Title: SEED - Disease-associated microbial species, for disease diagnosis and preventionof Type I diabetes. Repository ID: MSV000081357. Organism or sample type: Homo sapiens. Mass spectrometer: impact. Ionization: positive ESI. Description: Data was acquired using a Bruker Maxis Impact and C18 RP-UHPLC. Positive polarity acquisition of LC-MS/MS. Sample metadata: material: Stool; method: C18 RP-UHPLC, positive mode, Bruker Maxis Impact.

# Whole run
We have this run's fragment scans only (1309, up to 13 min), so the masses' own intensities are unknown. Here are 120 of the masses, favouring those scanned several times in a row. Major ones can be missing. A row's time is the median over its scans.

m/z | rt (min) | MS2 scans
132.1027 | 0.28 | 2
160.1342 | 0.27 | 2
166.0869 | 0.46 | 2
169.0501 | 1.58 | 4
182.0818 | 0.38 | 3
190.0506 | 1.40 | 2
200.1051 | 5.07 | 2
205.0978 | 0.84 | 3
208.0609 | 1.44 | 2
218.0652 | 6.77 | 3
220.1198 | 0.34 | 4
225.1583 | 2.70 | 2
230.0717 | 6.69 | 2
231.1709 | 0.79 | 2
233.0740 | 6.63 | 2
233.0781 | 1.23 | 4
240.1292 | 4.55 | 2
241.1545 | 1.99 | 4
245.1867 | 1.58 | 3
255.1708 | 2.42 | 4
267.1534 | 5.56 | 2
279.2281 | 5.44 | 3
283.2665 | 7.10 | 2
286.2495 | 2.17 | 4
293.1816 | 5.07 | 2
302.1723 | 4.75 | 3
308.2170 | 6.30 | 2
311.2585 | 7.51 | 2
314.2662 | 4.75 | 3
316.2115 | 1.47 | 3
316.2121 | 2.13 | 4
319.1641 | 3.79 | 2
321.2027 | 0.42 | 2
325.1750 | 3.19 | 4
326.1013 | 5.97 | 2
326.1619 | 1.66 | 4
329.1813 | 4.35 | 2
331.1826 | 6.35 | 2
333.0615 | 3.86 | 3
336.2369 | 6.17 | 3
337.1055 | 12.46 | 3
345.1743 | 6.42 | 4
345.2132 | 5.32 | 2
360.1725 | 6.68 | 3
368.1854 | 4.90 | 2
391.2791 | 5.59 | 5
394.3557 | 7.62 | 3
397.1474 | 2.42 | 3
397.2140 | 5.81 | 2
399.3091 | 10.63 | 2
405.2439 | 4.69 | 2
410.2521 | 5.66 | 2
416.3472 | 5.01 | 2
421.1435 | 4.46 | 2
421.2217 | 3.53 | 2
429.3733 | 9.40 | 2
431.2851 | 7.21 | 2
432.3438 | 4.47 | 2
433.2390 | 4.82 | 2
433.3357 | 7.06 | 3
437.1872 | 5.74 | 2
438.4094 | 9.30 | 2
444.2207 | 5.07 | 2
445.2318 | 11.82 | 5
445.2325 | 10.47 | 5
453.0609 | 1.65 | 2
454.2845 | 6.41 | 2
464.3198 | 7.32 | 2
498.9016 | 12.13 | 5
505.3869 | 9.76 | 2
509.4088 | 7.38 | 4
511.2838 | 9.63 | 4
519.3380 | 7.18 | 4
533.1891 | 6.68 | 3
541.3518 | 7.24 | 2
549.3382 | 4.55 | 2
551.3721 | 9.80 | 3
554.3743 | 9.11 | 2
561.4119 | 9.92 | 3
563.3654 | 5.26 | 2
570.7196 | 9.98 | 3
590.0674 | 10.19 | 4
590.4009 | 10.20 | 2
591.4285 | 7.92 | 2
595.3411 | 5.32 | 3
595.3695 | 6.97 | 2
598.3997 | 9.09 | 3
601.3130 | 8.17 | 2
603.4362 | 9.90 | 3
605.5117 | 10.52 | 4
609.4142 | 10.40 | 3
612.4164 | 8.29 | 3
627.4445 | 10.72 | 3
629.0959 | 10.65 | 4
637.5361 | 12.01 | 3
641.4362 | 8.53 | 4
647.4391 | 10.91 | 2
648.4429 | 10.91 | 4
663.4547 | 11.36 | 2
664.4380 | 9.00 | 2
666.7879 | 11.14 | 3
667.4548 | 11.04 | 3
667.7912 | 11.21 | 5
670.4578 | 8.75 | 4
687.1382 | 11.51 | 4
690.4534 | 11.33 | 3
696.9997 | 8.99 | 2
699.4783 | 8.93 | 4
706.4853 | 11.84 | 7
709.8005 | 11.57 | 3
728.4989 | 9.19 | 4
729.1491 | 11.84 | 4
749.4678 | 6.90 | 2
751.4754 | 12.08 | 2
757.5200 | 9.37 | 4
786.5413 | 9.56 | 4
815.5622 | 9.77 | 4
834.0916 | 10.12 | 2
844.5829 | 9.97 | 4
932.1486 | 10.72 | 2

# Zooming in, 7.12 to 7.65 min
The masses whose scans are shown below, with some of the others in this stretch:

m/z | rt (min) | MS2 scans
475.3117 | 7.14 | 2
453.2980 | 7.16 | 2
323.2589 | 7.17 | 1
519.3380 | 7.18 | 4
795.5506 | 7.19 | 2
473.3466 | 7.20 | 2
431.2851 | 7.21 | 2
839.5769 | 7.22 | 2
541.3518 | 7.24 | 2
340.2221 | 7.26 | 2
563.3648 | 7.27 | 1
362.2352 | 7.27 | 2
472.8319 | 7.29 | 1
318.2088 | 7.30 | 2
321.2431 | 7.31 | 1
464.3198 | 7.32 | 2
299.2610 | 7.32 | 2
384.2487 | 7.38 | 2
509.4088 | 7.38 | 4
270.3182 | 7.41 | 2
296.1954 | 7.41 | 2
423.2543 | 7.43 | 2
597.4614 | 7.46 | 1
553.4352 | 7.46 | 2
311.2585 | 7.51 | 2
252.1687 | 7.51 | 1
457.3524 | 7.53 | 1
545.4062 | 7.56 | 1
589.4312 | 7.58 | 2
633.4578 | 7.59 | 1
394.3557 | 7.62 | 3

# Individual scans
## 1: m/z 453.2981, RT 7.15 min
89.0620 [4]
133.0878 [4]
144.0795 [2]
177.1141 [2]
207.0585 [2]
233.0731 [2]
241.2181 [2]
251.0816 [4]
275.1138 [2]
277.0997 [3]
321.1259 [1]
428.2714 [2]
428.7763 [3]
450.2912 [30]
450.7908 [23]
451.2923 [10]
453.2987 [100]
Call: The ion is C27H42NaO4+. This ion alone may not settle the call.

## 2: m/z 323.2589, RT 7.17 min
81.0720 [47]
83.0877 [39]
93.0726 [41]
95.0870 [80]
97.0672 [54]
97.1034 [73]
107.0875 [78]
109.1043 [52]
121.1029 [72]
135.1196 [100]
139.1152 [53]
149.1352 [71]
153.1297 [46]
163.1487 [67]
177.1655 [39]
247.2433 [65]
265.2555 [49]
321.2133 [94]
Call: The ion is C20H35O3+. Some main peaks are unassigned, so the spectrum may be mixed.

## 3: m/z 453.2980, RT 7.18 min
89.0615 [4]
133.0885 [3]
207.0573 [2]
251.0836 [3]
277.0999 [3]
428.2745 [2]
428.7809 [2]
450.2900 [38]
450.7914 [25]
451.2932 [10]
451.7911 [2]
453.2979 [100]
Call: The ion is C27H42NaO4+. This ion alone may not settle the call.

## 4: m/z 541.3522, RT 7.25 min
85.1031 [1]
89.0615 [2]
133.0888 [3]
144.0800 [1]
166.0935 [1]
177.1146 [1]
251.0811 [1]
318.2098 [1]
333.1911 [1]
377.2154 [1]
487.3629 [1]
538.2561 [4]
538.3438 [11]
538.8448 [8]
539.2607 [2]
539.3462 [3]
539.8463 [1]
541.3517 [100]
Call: By mass alone: 89.0615 C4H9O2+, 85.1031 C6H13+.

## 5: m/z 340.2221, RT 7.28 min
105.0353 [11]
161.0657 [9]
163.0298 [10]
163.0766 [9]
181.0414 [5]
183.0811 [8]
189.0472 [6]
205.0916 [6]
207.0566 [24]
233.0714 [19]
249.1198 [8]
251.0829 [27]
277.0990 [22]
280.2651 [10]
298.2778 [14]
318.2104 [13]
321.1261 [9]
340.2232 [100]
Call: Unknown.

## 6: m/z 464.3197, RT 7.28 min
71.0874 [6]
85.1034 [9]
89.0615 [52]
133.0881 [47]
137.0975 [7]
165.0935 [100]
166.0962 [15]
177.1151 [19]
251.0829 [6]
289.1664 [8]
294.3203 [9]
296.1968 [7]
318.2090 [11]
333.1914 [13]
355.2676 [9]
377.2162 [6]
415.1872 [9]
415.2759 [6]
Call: By mass alone: 89.0615 C4H9O2+, 71.0874 C5H11+.

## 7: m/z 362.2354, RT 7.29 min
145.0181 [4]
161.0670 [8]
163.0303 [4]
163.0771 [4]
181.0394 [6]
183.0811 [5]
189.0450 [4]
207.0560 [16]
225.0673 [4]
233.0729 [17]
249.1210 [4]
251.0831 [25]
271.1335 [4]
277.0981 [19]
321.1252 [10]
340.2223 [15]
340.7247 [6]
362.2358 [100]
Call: Reads as calcium adduct ion (CaC17H39N2OCl+).

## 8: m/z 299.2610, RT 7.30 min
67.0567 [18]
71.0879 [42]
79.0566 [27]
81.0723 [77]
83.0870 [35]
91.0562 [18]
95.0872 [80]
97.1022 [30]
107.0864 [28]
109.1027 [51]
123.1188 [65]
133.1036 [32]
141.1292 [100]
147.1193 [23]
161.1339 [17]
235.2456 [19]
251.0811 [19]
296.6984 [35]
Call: Tentatively 10-Oxooctadecanoic acid, CCCCCCCCC(=O)CCCCCCCCC(=O)O (C18H34O3, [M+H]+).
Assigned peaks:
161.1339: C12H17+
141.1292: C9H17O+ (C9H18O2 lost)
123.1188: C9H15+ (C9H20O3 lost)
109.1027: C8H13+ (C10H22O3 lost)
107.0864: C8H11+
97.1022: C7H13+
95.0872: C7H11+
91.0562: C7H7+
83.0870: C6H11+
Chance of each structure for C18H34O3 [M+H]+:
63% 10-Oxooctadecanoic acid, CCCCCCCCC(=O)CCCCCCCCC(=O)O
37% not listed

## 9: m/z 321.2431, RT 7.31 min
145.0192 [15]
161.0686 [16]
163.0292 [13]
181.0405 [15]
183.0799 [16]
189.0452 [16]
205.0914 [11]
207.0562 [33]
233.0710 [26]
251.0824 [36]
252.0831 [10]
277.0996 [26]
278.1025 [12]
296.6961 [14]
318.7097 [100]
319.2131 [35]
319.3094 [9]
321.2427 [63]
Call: Comes out with scan 8, and the two masses fit one molecule, C18H34O3, as [M+H]+ there and [M+Na]+ here. The ion is then C18H34NaO3+.

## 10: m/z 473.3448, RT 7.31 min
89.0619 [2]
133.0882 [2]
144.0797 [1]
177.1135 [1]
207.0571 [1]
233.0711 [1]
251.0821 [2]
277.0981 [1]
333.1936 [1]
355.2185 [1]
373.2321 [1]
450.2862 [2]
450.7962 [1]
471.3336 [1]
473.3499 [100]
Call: Tentative composition C24H50NaO7+. This ion alone may not settle the call.

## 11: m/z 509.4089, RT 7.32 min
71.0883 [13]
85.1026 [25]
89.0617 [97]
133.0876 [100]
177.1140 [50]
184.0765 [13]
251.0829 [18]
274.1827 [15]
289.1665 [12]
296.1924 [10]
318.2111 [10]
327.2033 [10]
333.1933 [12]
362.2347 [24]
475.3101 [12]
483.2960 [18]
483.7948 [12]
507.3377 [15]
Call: Tentative composition C27H57O8+.
Assigned peaks:
327.2033: C14H31O8+ (C13H26 lost)
85.1026: C6H13+
Chance of each structure for C27H56O8 [M+H]+:
18% CCCCCCCCCCCCCOCCOCCOCCOCCOCCOCCOCCO
9% CC(C)CCCCCCCCCCOCCOCCOCCOCCOCCOCCOCCO
73% not listed

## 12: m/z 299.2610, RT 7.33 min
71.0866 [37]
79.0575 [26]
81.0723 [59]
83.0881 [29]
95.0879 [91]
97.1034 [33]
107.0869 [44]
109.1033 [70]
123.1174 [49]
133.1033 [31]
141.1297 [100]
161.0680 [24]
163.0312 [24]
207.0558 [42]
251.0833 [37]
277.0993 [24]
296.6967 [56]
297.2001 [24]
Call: By mass alone: 71.0866 C5H11+.

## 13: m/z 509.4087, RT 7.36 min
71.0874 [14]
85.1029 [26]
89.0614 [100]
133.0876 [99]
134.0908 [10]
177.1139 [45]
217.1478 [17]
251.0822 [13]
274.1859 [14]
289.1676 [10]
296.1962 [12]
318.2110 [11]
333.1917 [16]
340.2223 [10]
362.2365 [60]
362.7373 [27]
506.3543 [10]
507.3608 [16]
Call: By mass alone: 89.0614 C4H9O2+, 85.1029 C6H13+, 71.0874 C5H11+.

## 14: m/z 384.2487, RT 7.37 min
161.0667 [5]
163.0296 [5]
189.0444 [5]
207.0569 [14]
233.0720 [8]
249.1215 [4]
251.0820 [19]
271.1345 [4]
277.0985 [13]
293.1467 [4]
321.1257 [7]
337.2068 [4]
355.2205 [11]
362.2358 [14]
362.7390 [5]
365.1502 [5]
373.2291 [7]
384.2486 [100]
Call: Reads as calcium adduct ion (CaC16H39N3O3Na+).

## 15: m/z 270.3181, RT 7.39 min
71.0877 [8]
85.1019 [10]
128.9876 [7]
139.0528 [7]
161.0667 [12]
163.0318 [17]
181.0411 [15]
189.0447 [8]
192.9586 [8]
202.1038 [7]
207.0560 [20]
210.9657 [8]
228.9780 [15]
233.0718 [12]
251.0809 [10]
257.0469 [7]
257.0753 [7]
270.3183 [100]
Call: Tentative composition C18H40N+. This scan alone may not settle the call. Some main peaks are unassigned, so the spectrum may be mixed.

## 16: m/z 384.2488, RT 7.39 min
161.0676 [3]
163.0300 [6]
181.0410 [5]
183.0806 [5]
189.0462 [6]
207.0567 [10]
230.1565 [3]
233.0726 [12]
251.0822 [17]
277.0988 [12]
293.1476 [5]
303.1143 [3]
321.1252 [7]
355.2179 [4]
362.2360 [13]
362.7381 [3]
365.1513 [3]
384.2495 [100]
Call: Reads as calcium adduct ion (CaC16H39N3O3Na+).

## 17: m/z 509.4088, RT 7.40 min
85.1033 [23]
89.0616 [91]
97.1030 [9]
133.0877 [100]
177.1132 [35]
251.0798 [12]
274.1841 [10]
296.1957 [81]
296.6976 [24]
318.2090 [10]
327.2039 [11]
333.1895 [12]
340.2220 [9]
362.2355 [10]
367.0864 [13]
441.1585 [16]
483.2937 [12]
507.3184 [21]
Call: Tentative composition C27H57O8+. This scan alone may not settle the call.
Assigned peaks:
327.2039: C14H31O8+ (C13H26 lost)
97.1030: C7H13+
Chance of each structure for C27H56O8 [M+H]+:
8% CCCCCCCCCCCCCOCCOCCOCCOCCOCCOCCOCCO
6% CC(C)CCCCCCCCCCOCCOCCOCCOCCOCCOCCOCCO
86% not listed

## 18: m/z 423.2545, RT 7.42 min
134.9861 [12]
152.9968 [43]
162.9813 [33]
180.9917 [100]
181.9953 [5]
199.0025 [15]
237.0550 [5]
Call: Tentative composition C20H40O7P+. This scan alone may not settle the call.
Assigned peaks:
237.0550: C8H14O6P+ (C12H26O lost)
180.9917: C4H6O6P+
162.9813: C4H4O5P+
152.9968: C3H6O5P+
134.9861: C3H4O4P+
Chance of each structure for C20H39O7P [M+H]+:
39% dibutyl 2-dibutoxyphosphorylbutanedioate, CCCCOC(=O)CC(C(=O)OCCCC)P(=O)(OCCCC)OCCCC
61% not listed

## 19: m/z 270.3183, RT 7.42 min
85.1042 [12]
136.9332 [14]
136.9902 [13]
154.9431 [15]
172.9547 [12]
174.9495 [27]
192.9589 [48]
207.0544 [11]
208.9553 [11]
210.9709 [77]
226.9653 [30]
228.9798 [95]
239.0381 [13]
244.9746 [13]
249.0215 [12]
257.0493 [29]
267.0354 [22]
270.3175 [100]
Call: Tentative composition C18H40N+. This scan alone may not settle the call. Some main peaks are unassigned, so the spectrum may be mixed.

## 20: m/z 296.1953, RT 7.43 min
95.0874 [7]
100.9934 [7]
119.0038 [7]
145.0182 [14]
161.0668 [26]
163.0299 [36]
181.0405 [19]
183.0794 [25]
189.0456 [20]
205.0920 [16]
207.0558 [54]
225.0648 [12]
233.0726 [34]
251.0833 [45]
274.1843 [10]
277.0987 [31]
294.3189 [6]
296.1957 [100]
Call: By mass alone: 95.0874 C7H11+.

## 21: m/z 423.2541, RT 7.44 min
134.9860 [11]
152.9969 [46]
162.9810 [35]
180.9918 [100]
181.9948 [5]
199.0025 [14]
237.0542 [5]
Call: Tentatively dibutyl 2-dibutoxyphosphorylbutanedioate, CCCCOC(=O)CC(C(=O)OCCCC)P(=O)(OCCCC)OCCCC (C20H39O7P, [M+H]+). This scan alone may not settle the call.
Assigned peaks:
237.0542: C8H14O6P+ (C12H26O lost)
180.9918: C4H6O6P+
162.9810: C4H4O5P+
152.9969: C3H6O5P+
134.9860: C3H4O4P+
Chance of each structure for C20H39O7P [M+H]+:
53% dibutyl 2-dibutoxyphosphorylbutanedioate, CCCCOC(=O)CC(C(=O)OCCCC)P(=O)(OCCCC)OCCCC
47% not listed

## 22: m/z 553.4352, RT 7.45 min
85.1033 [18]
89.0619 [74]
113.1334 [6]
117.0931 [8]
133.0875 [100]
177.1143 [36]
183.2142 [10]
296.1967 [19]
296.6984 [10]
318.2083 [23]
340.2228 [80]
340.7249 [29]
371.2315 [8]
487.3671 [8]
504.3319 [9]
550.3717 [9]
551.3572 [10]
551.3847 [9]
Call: By mass alone: 117.0931 C6H13O2+, 113.1334 C8H17+.

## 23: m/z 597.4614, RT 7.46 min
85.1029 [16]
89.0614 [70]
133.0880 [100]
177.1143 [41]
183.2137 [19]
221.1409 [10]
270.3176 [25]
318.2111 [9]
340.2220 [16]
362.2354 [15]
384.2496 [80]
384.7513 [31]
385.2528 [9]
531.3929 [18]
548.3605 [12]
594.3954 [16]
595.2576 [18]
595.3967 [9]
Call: Tentative composition C31H65O10+. The call may need more than this one scan.
Assigned peaks:
531.3929: C29H55O8+
221.1409: C10H21O5+
177.1143: C8H17O4+
133.0880: C6H13O3+
89.0614: C4H9O2+
85.1029: C6H13+
Chance of each structure for C31H64O10 [M+H]+:
9% CCCCOC(C)COC(C)COC(C)COC(C)COC(C)COC(C)COC(C)COC(C)COC(C)CO
8% CCCCOCC(C)OCC(C)OCC(C)OCC(C)OCC(C)OCC(C)OCC(C)OCC(C)OCC(C)O
83% not listed

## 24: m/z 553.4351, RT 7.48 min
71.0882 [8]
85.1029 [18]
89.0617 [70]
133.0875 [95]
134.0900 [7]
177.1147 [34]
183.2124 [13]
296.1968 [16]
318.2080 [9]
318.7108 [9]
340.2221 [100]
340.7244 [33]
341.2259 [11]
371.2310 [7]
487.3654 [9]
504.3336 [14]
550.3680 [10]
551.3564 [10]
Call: By mass alone: 89.0617 C4H9O2+, 85.1029 C6H13+.

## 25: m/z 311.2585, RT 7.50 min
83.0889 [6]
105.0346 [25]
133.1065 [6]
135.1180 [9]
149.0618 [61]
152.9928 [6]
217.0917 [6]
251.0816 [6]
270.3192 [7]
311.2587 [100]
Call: Ranked ion formulas (unconfirmed): C19H35O3+ 0.58. Under C19H35O3+: peaks explained: 135.1180 C10H15+, 105.0346 C7H5O+.

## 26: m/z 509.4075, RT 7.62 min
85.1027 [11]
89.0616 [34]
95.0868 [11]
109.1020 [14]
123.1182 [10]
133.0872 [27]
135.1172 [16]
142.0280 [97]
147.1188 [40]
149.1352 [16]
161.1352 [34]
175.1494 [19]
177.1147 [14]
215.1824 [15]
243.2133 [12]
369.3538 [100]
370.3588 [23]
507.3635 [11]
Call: C27H57O8+; most likely C27H56O8 as [M+H]+. No structure assigned. This scan alone may not settle the call.
Assigned peaks:
243.2133: C18H27+
215.1824: C16H23+
175.1494: C13H19+
147.1188: C11H15+
135.1172: C10H15+
123.1182: C9H15+
109.1020: C8H13+
95.0868: C7H11+
85.1027: C6H13+
Chance of each structure for C27H56O8 [M+H]+:
9% CCCCCCCCCCCCCOCCOCCOCCOCCOCCOCCOCCO
7% CC(C)CCCCCCCCCCOCCOCCOCCOCCOCCOCCOCCO
84% not listed

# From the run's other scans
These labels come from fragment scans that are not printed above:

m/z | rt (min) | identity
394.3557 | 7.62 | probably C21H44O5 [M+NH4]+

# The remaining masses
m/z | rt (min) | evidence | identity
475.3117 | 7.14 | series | probably a PEG-type polymer or detergent, one of a series 44.026 Da apart in neutral mass
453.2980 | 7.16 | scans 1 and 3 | probably C27H42NaO4+, in a PEG-type series, so probably a contaminant
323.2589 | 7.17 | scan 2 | probably C20H35O3+ (the spectrum may be mixed)
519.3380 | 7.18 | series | probably a PEG-type polymer or detergent, one of a series 44.026 Da apart in neutral mass
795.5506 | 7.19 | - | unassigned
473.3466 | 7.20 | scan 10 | tentatively C24H50NaO7+
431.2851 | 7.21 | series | probably a PEG-type polymer or detergent, one of a series 44.026 Da apart in neutral mass
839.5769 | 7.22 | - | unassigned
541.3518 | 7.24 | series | probably a PEG-type polymer or detergent, one of a series 44.026 Da apart in neutral mass
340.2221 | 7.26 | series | probably a PEG-type polymer or detergent, one of a series 44.026 Da apart in neutral mass
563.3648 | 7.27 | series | probably a PEG-type polymer or detergent, one of a series 44.026 Da apart in neutral mass
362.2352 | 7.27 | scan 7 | probably a calcium adduct ion, in a PEG-type series, so probably a contaminant
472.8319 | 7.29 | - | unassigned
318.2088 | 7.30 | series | probably a PEG-type polymer or detergent, one of a series 44.026 Da apart in neutral mass
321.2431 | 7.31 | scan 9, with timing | probably [M+Na]+ of the molecule that gives 299.2610 (tentatively 10-Oxooctadecanoic acid)
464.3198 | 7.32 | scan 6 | unassigned
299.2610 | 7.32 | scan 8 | tentatively 10-Oxooctadecanoic acid, C18H34O3 [M+H]+
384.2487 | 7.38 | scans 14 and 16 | probably a calcium adduct ion, in a PEG-type series, so probably a contaminant
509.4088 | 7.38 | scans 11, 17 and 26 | probably C27H56O8 [M+H]+
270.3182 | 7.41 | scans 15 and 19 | tentatively C18H40N+ (the spectrum may be mixed)
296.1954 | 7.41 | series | probably a PEG-type polymer or detergent, one of a series 44.026 Da apart in neutral mass
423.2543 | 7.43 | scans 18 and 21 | tentatively dibutyl 2-dibutoxyphosphorylbutanedioate, C20H39O7P [M+H]+, usually a lab contaminant
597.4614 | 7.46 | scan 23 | tentatively C31H65O10+
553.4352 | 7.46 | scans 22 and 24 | unassigned
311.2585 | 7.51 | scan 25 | unassigned
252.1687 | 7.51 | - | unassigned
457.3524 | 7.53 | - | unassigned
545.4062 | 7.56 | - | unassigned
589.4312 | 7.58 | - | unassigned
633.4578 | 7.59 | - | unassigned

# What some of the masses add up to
- At 7.32 min, 2 masses probably come from one molecule, tentatively 10-Oxooctadecanoic acid (C18H34O3): 299.2610 [M+H]+ and 321.2431 [M+Na]+.